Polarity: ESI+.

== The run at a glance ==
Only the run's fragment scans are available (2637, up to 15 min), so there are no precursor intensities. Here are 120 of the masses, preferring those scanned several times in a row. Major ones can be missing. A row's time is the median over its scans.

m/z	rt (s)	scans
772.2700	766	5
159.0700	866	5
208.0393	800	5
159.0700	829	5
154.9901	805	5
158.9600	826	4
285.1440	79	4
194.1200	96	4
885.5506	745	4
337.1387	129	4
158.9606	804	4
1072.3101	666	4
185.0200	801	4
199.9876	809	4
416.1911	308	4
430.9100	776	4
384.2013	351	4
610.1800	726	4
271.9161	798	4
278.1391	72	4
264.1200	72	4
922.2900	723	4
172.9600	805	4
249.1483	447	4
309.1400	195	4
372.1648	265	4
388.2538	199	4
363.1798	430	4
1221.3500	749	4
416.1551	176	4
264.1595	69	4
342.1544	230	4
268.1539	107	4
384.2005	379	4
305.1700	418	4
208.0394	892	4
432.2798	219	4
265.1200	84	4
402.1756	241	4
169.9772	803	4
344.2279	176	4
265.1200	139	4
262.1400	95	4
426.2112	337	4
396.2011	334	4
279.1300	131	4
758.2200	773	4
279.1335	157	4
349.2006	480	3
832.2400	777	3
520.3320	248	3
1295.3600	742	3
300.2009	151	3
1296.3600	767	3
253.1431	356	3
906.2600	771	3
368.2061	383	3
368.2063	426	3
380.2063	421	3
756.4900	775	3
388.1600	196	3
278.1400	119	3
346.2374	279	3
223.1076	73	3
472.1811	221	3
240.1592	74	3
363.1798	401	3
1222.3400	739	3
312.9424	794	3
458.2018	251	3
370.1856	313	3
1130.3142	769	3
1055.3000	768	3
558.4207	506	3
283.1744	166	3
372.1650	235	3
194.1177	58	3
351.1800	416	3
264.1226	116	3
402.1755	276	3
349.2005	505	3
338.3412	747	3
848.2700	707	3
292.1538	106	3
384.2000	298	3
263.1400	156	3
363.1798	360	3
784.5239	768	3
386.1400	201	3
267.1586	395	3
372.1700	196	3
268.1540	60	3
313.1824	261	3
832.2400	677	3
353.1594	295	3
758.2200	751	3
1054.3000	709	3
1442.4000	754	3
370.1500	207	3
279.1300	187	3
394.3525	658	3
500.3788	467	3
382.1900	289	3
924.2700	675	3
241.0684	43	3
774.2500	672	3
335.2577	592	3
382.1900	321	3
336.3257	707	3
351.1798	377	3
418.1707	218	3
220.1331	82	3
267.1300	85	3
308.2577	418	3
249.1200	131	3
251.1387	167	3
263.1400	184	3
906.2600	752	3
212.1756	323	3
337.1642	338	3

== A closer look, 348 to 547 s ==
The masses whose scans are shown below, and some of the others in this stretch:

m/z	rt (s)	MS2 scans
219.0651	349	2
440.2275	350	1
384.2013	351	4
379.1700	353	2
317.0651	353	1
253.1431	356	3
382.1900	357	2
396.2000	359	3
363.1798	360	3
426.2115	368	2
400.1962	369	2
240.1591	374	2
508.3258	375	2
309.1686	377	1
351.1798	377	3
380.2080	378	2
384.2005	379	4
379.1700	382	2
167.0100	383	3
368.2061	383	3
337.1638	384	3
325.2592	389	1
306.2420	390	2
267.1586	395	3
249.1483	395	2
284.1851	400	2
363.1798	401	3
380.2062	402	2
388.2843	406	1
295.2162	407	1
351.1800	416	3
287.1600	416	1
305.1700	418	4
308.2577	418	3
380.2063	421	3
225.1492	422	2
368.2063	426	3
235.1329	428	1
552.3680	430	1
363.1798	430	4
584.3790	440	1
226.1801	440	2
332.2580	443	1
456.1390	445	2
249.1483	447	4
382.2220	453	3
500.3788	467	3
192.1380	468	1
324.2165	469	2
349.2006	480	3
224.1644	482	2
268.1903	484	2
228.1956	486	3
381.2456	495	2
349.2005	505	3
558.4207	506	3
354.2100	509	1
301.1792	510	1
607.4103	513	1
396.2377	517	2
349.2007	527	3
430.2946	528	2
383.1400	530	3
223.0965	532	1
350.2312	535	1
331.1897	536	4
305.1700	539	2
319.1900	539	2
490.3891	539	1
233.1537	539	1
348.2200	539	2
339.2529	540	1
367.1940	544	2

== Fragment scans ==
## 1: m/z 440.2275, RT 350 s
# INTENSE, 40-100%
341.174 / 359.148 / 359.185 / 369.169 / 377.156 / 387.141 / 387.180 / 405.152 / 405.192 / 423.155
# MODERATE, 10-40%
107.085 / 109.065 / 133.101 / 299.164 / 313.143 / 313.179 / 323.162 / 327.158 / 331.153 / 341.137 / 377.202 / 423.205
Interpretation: C22H34NO8+; most likely C22H30O8 as [M+NH4]+. No structure assigned.
Assigned peaks: 405.192 C22H29O7+; 387.180 C22H27O6+; 369.169 C22H25O5+; 359.185 C21H27O5+; 359.148 C20H23O6+; 341.174 C21H25O4+; 341.137 C20H21O5+; 331.153 C19H23O5+; 327.158 C20H23O4+; 323.162 C21H23O3+; 313.179 C20H25O3+; 313.143 C19H21O4+; 299.164 C19H23O3+; 109.065 C7H9O+; 107.085 C8H11+

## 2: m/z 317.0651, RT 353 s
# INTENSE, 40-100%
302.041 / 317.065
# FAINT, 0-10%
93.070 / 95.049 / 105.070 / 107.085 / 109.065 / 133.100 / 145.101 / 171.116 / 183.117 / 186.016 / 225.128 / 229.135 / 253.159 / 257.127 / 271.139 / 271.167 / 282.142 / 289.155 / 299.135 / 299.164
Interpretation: Composition C16H13O7+; not identified further. Likely class: Flavonoids.
Assigned peaks: 317.065 C16H13O7+ precursor; 302.041 C15H10O7+•

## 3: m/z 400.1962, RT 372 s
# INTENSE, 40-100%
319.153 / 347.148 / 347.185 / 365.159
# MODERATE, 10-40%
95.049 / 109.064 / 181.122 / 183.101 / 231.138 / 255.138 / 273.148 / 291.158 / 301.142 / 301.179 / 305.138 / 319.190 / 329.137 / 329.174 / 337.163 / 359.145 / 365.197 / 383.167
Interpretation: C19H30NO8+; most likely C19H26O8 as [M+NH4]+. No structure assigned.
Assigned peaks: 365.159 C19H25O7+; 347.148 C19H23O6+; 337.163 C18H25O6+; 329.137 C19H21O5+; 319.153 C18H23O5+; 305.138 C17H21O5+; 301.142 C18H21O4+; 291.158 C17H23O4+; 273.148 C17H21O3+; 255.138 C17H19O2+; 231.138 C15H19O2+; 183.101 C10H15O3+; 181.122 C11H17O2+; 109.064 C7H9O+; 95.049 C6H7O+

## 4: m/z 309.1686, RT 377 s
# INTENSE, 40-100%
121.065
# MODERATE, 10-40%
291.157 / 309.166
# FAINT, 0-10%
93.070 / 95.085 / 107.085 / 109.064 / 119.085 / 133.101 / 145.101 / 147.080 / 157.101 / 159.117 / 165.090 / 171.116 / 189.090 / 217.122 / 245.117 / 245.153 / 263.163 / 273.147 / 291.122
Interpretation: Composition C17H25O5+; not identified further.
Assigned peaks: 309.166 C17H25O5+ precursor; 263.163 C16H23O3+; 245.153 C16H21O2+; 245.117 C15H17O3+; 217.122 C14H17O2+; 189.090 C12H13O2+; 171.116 C13H15+; 165.090 C10H13O2+; 159.117 C12H15+; 157.101 C12H13+; 147.080 C10H11O+; 121.065 C8H9O+; 119.085 C9H11+; 109.064 C7H9O+; 107.085 C8H11+; 95.085 C7H11+; 93.070 C7H9+

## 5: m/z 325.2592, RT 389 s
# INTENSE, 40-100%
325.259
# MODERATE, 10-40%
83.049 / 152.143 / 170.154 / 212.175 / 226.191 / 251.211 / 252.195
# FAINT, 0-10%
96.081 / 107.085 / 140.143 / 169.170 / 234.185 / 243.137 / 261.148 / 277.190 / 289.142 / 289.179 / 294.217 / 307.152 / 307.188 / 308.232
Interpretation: Ion C17H33N4O2+; neutral C17H32N4O2, RDBE 4; structure open.
Assigned peaks: 325.259 C17H33N4O2+ precursor; 308.232 C17H30N3O2+; 294.217 C16H28N3O2+; 252.195 C15H26NO2+; 251.211 C15H27N2O+; 234.185 C15H24NO+; 226.191 C12H24N3O+; 212.175 C11H22N3O+; 170.154 C10H20NO+; 169.170 C10H21N2+; 152.143 C10H18N+; 140.143 C9H18N+; 107.085 C8H11+; 96.081 C6H10N+; 83.049 C5H7O+

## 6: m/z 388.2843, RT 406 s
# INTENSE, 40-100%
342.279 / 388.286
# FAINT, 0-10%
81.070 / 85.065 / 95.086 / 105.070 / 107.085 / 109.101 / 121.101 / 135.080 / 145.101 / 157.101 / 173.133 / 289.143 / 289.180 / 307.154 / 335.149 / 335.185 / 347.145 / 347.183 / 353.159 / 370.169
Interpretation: Composition C24H38NO3+; not identified further.
Assigned peaks: 388.286 C24H38NO3+ precursor; 342.279 C23H36NO+; 289.180 C18H25O3+; 173.133 C13H17+; 157.101 C12H13+; 135.080 C9H11O+; 121.101 C9H13+; 109.101 C8H13+; 107.085 C8H11+; 105.070 C8H9+; 95.086 C7H11+; 85.065 C5H9O+; 81.070 C6H9+

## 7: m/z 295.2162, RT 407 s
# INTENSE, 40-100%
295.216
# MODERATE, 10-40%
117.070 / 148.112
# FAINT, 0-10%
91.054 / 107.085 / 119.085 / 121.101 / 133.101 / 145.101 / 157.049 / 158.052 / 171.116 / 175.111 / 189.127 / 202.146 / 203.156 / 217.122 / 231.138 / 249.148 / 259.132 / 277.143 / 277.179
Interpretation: Composition C20H27N2+; not identified further.
Assigned peaks: 295.216 C20H27N2+ precursor; 202.146 C13H18N2+•; 171.116 C13H15+; 148.112 C10H14N+; 121.101 C9H13+; 119.085 C9H11+; 117.070 C9H9+; 107.085 C8H11+; 91.054 C7H7+

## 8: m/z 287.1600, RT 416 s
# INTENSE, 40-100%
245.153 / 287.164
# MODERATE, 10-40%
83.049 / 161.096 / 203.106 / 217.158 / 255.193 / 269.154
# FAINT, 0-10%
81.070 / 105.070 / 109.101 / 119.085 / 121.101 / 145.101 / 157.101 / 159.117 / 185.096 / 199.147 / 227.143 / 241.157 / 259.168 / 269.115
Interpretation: Fragments with one fitting formula: 159.117 C12H15+, 121.101 C9H13+, 119.085 C9H11+, 109.101 C8H13+, 105.070 C8H9+, 83.049 C5H7O+, 81.070 C6H9+.

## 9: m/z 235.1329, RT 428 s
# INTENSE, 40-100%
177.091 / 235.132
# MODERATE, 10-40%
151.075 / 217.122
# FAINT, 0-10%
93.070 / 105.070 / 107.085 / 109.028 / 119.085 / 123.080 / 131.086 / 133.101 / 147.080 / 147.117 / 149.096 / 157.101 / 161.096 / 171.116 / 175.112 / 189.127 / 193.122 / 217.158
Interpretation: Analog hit: Dihydroartemisinin | CC1CCC2C(C)C(O)OC3OC4(C)CCC1C32OO4 | [M+H-2H2O]+ | delta -14.0157 | -CH2. Ion formula C14H19O3+. Treat the relationship as a lead only.
Assigned peaks: 235.132 C14H19O3+ precursor; 217.122 C14H17O2+; 189.127 C13H17O+; 177.091 C11H13O2+; 175.112 C12H15O+; 171.116 C13H15+; 161.096 C11H13O+; 157.101 C12H13+; 151.075 C9H11O2+; 149.096 C10H13O+; 147.117 C11H15+; 147.080 C10H11O+; 131.086 C10H11+; 123.080 C8H11O+; 119.085 C9H11+; 107.085 C8H11+; 105.070 C8H9+; 93.070 C7H9+

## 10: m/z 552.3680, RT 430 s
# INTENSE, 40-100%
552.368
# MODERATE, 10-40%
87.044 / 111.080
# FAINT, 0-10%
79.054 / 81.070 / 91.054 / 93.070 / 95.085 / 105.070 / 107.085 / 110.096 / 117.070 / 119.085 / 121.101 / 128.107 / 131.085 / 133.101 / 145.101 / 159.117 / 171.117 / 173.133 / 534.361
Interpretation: Formula only (level 4): ion C34H50NO5+; adduct uncertain.
Assigned peaks: 552.368 C34H50NO5+ precursor; 173.133 C13H17+; 171.117 C13H15+; 159.117 C12H15+; 131.085 C10H11+; 128.107 C7H14NO+; 121.101 C9H13+; 119.085 C9H11+; 117.070 C9H9+; 111.080 C7H11O+; 110.096 C7H12N+; 107.085 C8H11+; 105.070 C8H9+; 95.085 C7H11+; 93.070 C7H9+; 91.054 C7H7+; 87.044 C4H7O2+; 81.070 C6H9+; 79.054 C6H7+

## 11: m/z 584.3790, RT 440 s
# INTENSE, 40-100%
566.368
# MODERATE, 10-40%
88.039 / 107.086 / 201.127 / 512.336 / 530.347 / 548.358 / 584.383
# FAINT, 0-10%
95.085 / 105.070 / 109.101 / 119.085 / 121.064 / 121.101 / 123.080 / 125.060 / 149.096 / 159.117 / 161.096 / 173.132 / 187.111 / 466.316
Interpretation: C31H54NO9+; most likely C31H53NO9 as [M+H]+. No structure assigned.
Assigned peaks: 584.383 C31H54NO9+ precursor; 566.368 C31H52NO8+; 548.358 C31H50NO7+; 530.347 C31H48NO6+; 512.336 C31H46NO5+; 466.316 C26H44NO6+; 201.127 C14H17O+; 187.111 C13H15O+; 173.132 C13H17+; 161.096 C11H13O+; 159.117 C12H15+; 149.096 C10H13O+; 125.060 C7H9O2+; 121.101 C9H13+; 121.064 C8H9O+; 119.085 C9H11+; 109.101 C8H13+; 107.086 C8H11+; 105.070 C8H9+; 95.085 C7H11+; 88.039 C3H6NO2+

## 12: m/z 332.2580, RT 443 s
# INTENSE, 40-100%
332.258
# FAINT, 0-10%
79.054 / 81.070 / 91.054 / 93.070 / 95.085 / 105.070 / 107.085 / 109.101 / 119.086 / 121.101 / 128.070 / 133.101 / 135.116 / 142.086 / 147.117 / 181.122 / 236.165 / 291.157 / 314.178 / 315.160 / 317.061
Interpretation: Composition C21H34NO2+; not identified further. Likely class: Prenol lipids.
Assigned peaks: 332.258 C21H34NO2+ precursor; 236.165 C14H22NO2+; 181.122 C11H17O2+; 147.117 C11H15+; 142.086 C7H12NO2+; 135.116 C10H15+; 128.070 C6H10NO2+; 121.101 C9H13+; 119.086 C9H11+; 109.101 C8H13+; 107.085 C8H11+; 105.070 C8H9+; 95.085 C7H11+; 93.070 C7H9+; 91.054 C7H7+; 81.070 C6H9+; 79.054 C6H7+

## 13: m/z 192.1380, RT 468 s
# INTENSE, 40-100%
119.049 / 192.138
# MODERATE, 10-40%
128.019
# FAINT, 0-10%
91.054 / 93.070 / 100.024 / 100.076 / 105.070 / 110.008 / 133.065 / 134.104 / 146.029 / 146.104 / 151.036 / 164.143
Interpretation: Composition C12H18NO+; not identified further. Likely class: Benzene and substituted derivatives.
Assigned peaks: 192.138 C12H18NO+ precursor; 119.049 C8H7O+; 100.076 C5H10NO+

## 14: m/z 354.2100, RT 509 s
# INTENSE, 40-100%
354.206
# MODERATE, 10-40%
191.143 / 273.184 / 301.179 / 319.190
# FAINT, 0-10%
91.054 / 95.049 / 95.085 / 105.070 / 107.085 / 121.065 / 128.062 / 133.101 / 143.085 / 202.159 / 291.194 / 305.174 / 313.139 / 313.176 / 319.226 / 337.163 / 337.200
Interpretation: Fragments with one fitting formula: 143.085 C11H11+, 121.065 C8H9O+, 107.085 C8H11+, 105.070 C8H9+, 95.085 C7H11+, 95.049 C6H7O+, 91.054 C7H7+. Commonly read as 91.054 (benzyl or tropylium), though other structures fit.

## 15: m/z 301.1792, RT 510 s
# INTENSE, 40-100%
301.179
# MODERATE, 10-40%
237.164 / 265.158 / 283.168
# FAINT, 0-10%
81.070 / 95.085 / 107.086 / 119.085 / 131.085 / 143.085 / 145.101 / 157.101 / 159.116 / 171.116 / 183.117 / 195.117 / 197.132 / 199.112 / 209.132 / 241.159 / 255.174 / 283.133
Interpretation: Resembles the [M+H]+ spectrum of 3,8,12,16-tetramethyl-7,18-dioxatricyclo[13.3.0.06,8]octadeca-2,11,15-trien-17-one (CC1=CCCC2(C)OC2CCC(C)=CC2OC(=O)C(C)=C2CC1, m/z 317.2111); the precursor differs by -CH4. So [M+H]+ of C19H24O3. Treat the relationship as a lead only.
Assigned peaks: 301.179 C19H25O3+ precursor; 283.168 C19H23O2+; 265.158 C19H21O+; 255.174 C18H23O+; 237.164 C18H21+; 197.132 C15H17+; 195.117 C15H15+; 183.117 C14H15+; 171.116 C13H15+; 159.116 C12H15+; 157.101 C12H13+; 143.085 C11H11+; 131.085 C10H11+; 119.085 C9H11+; 107.086 C8H11+; 95.085 C7H11+; 81.070 C6H9+

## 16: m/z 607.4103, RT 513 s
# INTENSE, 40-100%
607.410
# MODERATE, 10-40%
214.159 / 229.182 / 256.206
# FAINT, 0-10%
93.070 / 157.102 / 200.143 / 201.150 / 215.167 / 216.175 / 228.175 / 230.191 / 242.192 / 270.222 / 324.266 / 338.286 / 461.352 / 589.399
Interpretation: C37H55N2O5+ fits the precursor's mass; [M+H]+ of C37H54N2O5. Structure not assigned.
Assigned peaks: 607.410 C37H55N2O5+ precursor; 589.399 C37H53N2O4+; 461.352 C31H45N2O+; 256.206 C18H26N+; 229.182 C16H23N+•; 228.175 C16H22N+; 216.175 C15H22N+; 214.159 C15H20N+; 200.143 C14H18N+

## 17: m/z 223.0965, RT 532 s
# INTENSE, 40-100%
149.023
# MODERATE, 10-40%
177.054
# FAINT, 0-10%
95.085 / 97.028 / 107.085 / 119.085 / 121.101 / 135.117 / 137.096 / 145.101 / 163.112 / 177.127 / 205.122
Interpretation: Composition C12H15O4+; not identified further.
Assigned peaks: 177.054 C10H9O3+; 149.023 C8H5O3+

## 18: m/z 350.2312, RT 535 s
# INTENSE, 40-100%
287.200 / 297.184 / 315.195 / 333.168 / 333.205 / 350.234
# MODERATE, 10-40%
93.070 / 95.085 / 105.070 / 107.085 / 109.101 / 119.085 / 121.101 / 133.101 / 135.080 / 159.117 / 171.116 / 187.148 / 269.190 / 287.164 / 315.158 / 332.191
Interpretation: C20H32NO4+; most likely C20H28O4 as [M+NH4]+. No structure assigned.
Assigned peaks: 350.234 C20H32NO4+ precursor; 333.205 C20H29O4+; 315.195 C20H27O3+; 297.184 C20H25O2+; 287.200 C19H27O2+; 287.164 C18H23O3+; 269.190 C19H25O+; 187.148 C14H19+; 171.116 C13H15+; 159.117 C12H15+; 135.080 C9H11O+; 121.101 C9H13+; 119.085 C9H11+; 109.101 C8H13+; 107.085 C8H11+; 105.070 C8H9+; 95.085 C7H11+; 93.070 C7H9+

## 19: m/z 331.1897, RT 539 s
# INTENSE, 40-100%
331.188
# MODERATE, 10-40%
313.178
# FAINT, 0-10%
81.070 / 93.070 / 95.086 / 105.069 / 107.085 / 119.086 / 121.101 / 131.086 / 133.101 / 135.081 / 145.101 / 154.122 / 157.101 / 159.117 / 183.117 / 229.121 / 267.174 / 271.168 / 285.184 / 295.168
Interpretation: Losses from the precursor: H2O to 313.178, 2 H2O to 295.168, CH2O2 to 285.184, C2H4O2 to 271.168. Fragments with one fitting formula: 159.117 C12H15+, 157.101 C12H13+, 154.122 C9H16NO+, 131.086 C10H11+, 121.101 C9H13+, 119.086 C9H11+, 107.085 C8H11+, 105.069 C8H9+, 95.086 C7H11+, 93.070 C7H9+, 81.070 C6H9+.

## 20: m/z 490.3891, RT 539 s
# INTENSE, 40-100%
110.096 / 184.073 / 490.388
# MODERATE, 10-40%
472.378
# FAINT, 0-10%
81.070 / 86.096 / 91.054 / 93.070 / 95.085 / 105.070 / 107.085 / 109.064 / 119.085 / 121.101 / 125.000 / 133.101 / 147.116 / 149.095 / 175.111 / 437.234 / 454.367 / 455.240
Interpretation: Losses from the precursor: H2O to 472.378. Fragments with one fitting formula: 110.096 C7H12N+, 93.070 C7H9+, 86.096 C5H12N+, 81.070 C6H9+.

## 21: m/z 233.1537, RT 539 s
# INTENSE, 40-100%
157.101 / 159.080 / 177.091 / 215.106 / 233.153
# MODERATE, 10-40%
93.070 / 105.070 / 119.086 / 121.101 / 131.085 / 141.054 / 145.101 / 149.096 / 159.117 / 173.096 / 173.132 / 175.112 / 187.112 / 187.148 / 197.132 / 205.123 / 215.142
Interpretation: Composition C15H21O2+; not identified further.
Assigned peaks: 233.153 C15H21O2+ precursor; 215.142 C15H19O+; 205.123 C13H17O2+; 197.132 C15H17+; 187.148 C14H19+; 187.112 C13H15O+; 177.091 C11H13O2+; 175.112 C12H15O+; 173.132 C13H17+; 173.096 C12H13O+; 159.117 C12H15+; 159.080 C11H11O+; 157.101 C12H13+; 149.096 C10H13O+; 131.085 C10H11+; 121.101 C9H13+; 119.086 C9H11+; 105.070 C8H9+; 93.070 C7H9+

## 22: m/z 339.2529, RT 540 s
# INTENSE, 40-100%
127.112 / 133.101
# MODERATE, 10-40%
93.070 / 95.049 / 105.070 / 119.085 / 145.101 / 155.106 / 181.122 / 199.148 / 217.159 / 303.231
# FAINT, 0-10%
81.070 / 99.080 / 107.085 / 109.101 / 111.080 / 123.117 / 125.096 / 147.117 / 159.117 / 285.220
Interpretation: C20H35O4+; most likely C20H34O4 as [M+H]+. No structure assigned.
Assigned peaks: 303.231 C20H31O2+; 285.220 C20H29O+; 181.122 C11H17O2+; 159.117 C12H15+; 155.106 C9H15O2+; 147.117 C11H15+; 127.112 C8H15O+; 125.096 C8H13O+; 123.117 C9H15+; 119.085 C9H11+; 111.080 C7H11O+; 109.101 C8H13+; 107.085 C8H11+; 105.070 C8H9+; 99.080 C6H11O+; 95.049 C6H7O+; 93.070 C7H9+; 81.070 C6H9+

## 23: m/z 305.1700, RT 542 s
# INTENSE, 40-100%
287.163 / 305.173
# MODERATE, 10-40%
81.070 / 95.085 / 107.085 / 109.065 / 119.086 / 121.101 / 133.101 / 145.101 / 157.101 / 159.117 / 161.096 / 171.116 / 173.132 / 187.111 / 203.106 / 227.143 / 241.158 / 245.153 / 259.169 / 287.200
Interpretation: Fragments with one fitting formula: 173.132 C13H17+, 159.117 C12H15+, 157.101 C12H13+, 121.101 C9H13+, 119.086 C9H11+, 109.065 C7H9O+, 107.085 C8H11+, 95.085 C7H11+, 81.070 C6H9+.

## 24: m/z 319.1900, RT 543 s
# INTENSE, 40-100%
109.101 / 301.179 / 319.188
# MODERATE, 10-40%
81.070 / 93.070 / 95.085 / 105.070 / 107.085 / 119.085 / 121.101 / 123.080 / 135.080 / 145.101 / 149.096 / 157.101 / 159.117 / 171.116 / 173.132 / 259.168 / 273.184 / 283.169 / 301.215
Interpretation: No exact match. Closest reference: 12,15-dihydroxy-7-methyl-8-oxabicyclo[11.3.0]hexadeca-2,10-dien-9-one, CC1CCCC=CC2CC(O)CC2C(O)C=CC(=O)O1 ([M+H-H2O]+ 263.1642), shifted by +56.0262 (+C3H4O). Ion formula C19H27O4+. The formula is firmer than the structure.
Assigned peaks: 319.188 C19H27O4+ precursor; 301.179 C19H25O3+; 283.169 C19H23O2+; 273.184 C18H25O2+; 173.132 C13H17+; 171.116 C13H15+; 159.117 C12H15+; 157.101 C12H13+; 149.096 C10H13O+; 135.080 C9H11O+; 123.080 C8H11O+; 121.101 C9H13+; 119.085 C9H11+; 109.101 C8H13+; 107.085 C8H11+; 105.070 C8H9+; 95.085 C7H11+; 93.070 C7H9+; 81.070 C6H9+

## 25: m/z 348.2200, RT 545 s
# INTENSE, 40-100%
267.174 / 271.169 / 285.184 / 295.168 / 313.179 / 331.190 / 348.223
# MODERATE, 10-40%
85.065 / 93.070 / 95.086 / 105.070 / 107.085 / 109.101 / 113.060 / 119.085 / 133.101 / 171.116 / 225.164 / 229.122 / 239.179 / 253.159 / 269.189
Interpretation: Fragments with one fitting formula: 171.116 C13H15+, 119.085 C9H11+, 113.060 C6H9O2+, 109.101 C8H13+, 107.085 C8H11+, 105.070 C8H9+, 95.086 C7H11+, 93.070 C7H9+, 85.065 C5H9O+.

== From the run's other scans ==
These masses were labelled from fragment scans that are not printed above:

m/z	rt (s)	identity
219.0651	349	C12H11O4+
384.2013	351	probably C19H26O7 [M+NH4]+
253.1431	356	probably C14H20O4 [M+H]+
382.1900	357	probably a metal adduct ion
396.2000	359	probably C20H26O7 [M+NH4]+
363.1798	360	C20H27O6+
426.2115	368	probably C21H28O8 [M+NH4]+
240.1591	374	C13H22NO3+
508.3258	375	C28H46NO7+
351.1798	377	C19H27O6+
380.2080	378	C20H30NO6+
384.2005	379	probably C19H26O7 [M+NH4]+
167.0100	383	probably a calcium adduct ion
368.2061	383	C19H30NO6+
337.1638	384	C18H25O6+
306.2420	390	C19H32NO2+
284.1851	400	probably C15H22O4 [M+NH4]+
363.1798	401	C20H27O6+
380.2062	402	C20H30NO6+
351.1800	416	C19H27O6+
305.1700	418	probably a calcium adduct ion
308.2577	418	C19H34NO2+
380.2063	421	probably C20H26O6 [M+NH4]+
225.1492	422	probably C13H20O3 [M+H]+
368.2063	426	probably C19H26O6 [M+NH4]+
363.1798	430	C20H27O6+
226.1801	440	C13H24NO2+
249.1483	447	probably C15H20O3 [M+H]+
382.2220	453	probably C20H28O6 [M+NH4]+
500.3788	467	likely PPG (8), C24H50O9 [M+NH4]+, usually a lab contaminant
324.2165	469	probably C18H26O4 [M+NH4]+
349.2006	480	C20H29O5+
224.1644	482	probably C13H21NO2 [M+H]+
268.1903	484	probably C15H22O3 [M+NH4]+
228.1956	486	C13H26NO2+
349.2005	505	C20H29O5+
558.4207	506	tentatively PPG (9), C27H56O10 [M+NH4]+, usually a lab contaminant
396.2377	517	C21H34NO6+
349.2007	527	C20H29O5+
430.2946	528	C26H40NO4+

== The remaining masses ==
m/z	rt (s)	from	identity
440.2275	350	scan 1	probably C22H30O8 [M+NH4]+
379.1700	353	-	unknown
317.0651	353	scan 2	C16H13O7+
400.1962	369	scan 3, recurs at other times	probably C19H26O8 [M+NH4]+ (perhaps background, or a peak's tail)
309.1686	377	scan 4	C17H25O5+
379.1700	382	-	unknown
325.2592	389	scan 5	C17H33N4O2+
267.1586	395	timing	probably [M+H]+ of the molecule that gives 284.1851 (C15H22O4)
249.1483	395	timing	probably [M+H-H2O]+ of the molecule that gives 284.1851 (C15H22O4)
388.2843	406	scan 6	C24H38NO3+
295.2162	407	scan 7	C20H27N2+
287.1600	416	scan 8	unknown
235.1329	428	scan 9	C14H19O3+
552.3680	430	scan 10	C34H50NO5+
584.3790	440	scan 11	probably C31H53NO9 [M+H]+
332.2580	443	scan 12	C21H34NO2+
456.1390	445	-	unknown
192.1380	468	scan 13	C12H18NO+
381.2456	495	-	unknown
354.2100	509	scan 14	unknown
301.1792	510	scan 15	probably C19H24O3 [M+H]+
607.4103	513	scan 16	probably C37H54N2O5 [M+H]+
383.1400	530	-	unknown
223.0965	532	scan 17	C12H15O4+
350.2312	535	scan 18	probably C20H28O4 [M+NH4]+
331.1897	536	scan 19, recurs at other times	unknown (perhaps background, or a peak's tail)
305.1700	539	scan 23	unknown
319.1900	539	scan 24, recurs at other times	C19H27O4+ (perhaps background, or a peak's tail)
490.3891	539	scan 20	unknown
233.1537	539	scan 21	C15H21O2+
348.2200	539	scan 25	unknown
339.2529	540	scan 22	probably C20H34O4 [M+H]+
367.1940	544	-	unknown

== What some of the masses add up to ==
- At 400 s, 3 masses probably come from one molecule, C15H22O4: 284.1851 [M+NH4]+, 267.1586 [M+H]+ and 249.1483 [M+H-H2O]+.